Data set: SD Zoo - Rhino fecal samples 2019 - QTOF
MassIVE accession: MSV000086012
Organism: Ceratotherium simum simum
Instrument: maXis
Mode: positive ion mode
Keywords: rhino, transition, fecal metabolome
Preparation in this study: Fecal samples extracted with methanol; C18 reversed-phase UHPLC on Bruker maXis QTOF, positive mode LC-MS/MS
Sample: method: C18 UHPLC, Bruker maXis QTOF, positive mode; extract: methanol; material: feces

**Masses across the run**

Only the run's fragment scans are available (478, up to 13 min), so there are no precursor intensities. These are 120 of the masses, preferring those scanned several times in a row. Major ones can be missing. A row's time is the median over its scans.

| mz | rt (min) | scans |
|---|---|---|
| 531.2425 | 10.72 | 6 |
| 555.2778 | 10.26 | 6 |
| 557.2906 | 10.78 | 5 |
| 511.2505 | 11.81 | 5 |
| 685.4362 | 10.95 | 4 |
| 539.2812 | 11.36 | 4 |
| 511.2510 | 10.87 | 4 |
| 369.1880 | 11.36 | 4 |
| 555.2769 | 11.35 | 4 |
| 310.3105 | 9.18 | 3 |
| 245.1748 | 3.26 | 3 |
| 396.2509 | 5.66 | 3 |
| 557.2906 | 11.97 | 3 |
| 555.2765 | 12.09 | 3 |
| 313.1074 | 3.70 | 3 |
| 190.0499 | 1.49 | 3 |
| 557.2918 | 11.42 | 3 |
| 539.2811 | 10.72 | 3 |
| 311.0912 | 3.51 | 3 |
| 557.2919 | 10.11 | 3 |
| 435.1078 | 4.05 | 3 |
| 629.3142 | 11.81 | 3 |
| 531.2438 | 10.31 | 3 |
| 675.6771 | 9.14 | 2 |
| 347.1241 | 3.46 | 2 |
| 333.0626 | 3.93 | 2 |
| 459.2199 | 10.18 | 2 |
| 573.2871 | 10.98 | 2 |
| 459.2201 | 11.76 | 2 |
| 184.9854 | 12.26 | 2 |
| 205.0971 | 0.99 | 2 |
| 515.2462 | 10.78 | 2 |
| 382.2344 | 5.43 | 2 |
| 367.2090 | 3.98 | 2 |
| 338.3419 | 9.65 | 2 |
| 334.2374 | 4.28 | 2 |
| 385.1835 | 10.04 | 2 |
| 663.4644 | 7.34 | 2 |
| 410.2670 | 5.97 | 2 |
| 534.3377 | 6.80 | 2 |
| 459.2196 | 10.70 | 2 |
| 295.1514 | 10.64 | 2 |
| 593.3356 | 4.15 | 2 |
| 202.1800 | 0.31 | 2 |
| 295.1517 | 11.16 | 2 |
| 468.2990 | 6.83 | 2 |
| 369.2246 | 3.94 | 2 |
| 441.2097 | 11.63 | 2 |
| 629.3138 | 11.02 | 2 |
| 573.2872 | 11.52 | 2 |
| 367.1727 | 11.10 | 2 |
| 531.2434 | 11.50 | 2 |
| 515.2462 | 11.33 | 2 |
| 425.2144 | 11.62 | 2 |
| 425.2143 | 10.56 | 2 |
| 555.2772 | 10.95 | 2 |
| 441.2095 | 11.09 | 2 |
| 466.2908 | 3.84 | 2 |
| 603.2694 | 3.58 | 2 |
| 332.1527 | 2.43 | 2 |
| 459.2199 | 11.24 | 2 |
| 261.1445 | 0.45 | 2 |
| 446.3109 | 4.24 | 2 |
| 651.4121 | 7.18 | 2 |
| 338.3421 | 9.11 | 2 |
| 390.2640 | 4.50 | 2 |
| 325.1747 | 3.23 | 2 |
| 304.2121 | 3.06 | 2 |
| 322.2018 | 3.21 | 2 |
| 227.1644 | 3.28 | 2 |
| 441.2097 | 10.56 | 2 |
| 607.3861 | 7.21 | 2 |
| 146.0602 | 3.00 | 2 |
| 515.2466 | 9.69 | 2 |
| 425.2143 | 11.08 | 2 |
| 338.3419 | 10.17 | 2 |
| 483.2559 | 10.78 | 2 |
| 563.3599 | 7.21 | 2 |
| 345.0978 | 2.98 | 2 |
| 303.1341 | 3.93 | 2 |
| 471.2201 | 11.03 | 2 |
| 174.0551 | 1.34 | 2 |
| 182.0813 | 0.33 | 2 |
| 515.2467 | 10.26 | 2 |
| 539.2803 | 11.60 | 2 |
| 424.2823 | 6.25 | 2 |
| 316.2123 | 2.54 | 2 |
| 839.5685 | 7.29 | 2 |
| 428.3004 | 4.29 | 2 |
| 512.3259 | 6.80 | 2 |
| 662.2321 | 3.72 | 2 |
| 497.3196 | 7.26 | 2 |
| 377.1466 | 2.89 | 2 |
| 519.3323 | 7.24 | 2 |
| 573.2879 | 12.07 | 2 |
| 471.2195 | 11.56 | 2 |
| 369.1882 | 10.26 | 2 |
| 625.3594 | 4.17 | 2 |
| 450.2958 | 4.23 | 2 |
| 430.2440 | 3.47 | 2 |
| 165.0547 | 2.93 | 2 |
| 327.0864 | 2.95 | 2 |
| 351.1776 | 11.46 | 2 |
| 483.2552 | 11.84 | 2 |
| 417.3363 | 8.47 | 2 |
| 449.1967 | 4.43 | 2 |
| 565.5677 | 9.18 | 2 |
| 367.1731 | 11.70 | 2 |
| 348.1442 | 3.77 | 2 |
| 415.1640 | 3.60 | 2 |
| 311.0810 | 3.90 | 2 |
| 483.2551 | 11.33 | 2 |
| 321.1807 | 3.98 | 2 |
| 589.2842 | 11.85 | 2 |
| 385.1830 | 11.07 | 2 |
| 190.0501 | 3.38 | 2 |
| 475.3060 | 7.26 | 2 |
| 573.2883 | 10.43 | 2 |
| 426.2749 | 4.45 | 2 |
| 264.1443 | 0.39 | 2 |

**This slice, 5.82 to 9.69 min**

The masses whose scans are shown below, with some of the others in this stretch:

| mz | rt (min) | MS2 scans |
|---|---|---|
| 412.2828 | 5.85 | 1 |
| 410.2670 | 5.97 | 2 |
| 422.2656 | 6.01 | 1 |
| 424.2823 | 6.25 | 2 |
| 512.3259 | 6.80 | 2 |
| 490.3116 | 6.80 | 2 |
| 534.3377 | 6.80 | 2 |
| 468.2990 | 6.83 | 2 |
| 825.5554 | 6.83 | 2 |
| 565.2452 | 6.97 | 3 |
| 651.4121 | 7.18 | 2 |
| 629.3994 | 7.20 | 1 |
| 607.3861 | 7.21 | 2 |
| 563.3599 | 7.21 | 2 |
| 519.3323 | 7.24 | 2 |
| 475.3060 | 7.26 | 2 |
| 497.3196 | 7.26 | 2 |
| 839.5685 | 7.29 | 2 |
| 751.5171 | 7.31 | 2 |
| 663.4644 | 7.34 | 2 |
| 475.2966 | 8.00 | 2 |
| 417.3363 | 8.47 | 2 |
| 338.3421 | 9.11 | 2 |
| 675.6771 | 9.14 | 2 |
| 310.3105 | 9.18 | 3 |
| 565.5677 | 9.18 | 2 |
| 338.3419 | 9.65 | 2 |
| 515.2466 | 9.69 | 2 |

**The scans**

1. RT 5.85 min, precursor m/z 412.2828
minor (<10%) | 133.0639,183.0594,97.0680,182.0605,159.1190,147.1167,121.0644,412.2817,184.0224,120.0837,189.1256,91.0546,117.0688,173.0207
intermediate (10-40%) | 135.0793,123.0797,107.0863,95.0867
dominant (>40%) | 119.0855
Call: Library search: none. No confident formula. Small ions: 119.0855 C9H11+, 107.0863 C8H11+, 91.0546 C7H7+.

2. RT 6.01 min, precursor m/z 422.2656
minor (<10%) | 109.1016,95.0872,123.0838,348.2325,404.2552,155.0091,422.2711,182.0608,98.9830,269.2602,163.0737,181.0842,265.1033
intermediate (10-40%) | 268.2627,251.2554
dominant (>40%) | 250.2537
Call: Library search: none. Ranked ion formulas (unconfirmed): C22H36N3O5+, score 0.31. Small ions: 109.1016 C8H13+.

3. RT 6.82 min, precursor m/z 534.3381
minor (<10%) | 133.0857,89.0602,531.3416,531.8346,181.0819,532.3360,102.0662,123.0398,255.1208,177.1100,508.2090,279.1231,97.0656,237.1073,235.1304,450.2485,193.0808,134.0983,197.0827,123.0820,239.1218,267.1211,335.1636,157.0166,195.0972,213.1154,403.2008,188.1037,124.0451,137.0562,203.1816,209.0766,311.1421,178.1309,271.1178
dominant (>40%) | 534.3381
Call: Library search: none. No confident formula. Small ions: 102.0662 C3H8N3O+, 89.0602 C4H9O2+.

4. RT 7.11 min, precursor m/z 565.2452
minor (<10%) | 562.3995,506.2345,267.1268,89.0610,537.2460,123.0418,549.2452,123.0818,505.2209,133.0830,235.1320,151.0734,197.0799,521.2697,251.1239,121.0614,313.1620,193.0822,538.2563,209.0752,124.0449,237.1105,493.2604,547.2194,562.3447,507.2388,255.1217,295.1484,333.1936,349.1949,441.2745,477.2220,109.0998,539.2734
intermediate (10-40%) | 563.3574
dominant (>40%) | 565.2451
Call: Ion formula probably C33H33N4O5+. A better scan would help confirm this.

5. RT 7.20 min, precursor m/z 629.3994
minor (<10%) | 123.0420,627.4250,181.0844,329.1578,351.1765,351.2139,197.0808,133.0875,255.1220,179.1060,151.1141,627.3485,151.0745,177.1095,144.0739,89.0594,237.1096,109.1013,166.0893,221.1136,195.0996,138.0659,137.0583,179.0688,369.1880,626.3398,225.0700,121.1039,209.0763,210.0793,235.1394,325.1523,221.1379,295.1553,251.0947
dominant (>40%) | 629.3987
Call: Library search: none. No confident formula. Small ions: 109.1013 C8H13+.

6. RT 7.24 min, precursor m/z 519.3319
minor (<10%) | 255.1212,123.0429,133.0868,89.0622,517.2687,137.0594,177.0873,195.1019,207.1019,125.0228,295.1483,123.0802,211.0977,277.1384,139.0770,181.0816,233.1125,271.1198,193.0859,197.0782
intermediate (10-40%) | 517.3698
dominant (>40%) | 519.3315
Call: Ion formula probably C30H47O7+. The call may need more than this one scan.

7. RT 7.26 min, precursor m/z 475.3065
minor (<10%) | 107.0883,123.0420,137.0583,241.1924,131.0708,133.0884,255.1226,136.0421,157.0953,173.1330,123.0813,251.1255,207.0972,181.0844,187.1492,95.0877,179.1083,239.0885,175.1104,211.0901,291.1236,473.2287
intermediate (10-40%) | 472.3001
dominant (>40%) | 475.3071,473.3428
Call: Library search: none. No confident formula. Small ions: 173.1330 C13H17+, 131.0708 C6H11O3+.

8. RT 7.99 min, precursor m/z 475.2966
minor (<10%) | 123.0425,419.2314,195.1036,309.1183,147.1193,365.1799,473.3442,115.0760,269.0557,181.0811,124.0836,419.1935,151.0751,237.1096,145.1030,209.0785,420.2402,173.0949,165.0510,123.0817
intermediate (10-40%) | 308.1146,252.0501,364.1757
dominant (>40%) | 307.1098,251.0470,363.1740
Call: Fragments: 363.1740 C20H28O4P+, 307.1098 C16H20O4P+, 251.0470 C12H12O4P+. Ion C28H44O4P+, likely [M+H]+ of C28H43O4P; structure open. (p = 0.89)

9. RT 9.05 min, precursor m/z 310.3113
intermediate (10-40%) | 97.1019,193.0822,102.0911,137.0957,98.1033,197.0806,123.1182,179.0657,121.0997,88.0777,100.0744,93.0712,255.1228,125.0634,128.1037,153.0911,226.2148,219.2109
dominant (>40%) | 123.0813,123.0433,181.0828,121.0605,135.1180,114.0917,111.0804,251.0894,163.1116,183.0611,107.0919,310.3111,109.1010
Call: Ion formula probably C20H40NO+. A better scan would help confirm this.

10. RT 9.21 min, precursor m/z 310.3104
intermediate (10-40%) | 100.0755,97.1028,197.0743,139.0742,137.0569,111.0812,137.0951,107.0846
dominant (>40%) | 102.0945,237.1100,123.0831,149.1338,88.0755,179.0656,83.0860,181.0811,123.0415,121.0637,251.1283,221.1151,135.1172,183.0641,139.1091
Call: Ion formula probably C20H40NO+. A better scan would help confirm this. Some main peaks are unassigned, so the spectrum may be mixed.

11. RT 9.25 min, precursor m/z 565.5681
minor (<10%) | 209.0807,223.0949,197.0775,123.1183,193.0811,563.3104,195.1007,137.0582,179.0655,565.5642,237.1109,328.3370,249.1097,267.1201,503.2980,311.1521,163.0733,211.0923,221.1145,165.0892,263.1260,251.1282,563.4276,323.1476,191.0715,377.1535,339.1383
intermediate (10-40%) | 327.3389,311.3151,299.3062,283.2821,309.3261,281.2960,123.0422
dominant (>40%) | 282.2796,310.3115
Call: Assigned ions: 327.3389 C20H43N2O+, 310.3115 C20H40NO+, 282.2796 C18H36NO+. Likely N-[2-(hexadecanoylamino)ethyl]octadecanamide, CCCCCCCCCCCCCCCCCC(=O)NCCNC(=O)CCCCCCCCCCCCCCC or a close isomer (C36H72N2O2, [M+H]+). (p = 0.71)

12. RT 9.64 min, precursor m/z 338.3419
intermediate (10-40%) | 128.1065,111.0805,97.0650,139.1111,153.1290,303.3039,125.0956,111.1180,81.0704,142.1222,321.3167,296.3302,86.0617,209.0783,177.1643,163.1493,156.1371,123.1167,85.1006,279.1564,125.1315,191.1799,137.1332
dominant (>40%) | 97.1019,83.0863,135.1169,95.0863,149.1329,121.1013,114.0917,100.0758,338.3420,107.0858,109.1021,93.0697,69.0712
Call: Assigned product ions: 149.1329 C11H17+, 135.1169 C10H15+, 121.1013 C9H13+, 97.1019 C7H13+, 95.0863 C7H11+, 83.0863 C6H11+. Ion C22H44NO+, likely [M+H]+ of C22H43NO; structure open. (p = 0.96) Class: Fatty Acyls.

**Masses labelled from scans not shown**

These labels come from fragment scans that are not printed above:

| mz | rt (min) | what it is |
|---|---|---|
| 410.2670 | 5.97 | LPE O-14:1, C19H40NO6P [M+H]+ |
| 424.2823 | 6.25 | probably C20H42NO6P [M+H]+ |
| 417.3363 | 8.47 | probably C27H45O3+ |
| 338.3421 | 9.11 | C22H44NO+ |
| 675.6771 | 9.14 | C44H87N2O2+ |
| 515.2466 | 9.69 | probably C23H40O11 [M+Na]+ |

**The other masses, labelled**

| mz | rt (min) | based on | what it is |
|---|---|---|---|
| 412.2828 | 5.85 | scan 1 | unlabelled |
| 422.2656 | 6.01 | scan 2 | unlabelled |
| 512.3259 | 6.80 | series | probably a PEG-type polymer or detergent, one of a series 44.026 Da apart in neutral mass |
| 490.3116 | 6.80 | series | probably a PEG-type polymer or detergent, one of a series 44.026 Da apart in neutral mass |
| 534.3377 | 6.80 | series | probably a PEG-type polymer or detergent, one of a series 44.026 Da apart in neutral mass |
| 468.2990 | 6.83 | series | probably a PEG-type polymer or detergent, one of a series 44.026 Da apart in neutral mass |
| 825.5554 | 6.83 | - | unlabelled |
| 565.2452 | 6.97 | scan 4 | tentatively C33H33N4O5+ |
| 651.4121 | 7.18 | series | probably a PEG-type polymer or detergent, one of a series 44.026 Da apart in neutral mass |
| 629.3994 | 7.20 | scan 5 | unlabelled |
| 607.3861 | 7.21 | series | probably a PEG-type polymer or detergent, one of a series 44.026 Da apart in neutral mass |
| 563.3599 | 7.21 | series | probably a PEG-type polymer or detergent, one of a series 44.026 Da apart in neutral mass |
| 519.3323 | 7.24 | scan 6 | tentatively C30H47O7+, in a PEG-type series, so probably a contaminant |
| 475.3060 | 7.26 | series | probably a PEG-type polymer or detergent, one of a series 44.026 Da apart in neutral mass |
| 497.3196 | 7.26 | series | probably a PEG-type polymer or detergent, one of a series 44.026 Da apart in neutral mass |
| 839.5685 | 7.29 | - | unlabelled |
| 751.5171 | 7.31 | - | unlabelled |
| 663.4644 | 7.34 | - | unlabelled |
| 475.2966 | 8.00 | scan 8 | probably C28H43O4P [M+H]+ |
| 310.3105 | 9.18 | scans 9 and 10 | tentatively C20H40NO+ |
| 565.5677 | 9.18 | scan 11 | likely N-[2-(hexadecanoylamino)ethyl]octadecanamide or an isomer, C36H72N2O2 [M+H]+, usually a lab contaminant |
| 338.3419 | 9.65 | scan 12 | probably C22H43NO [M+H]+ |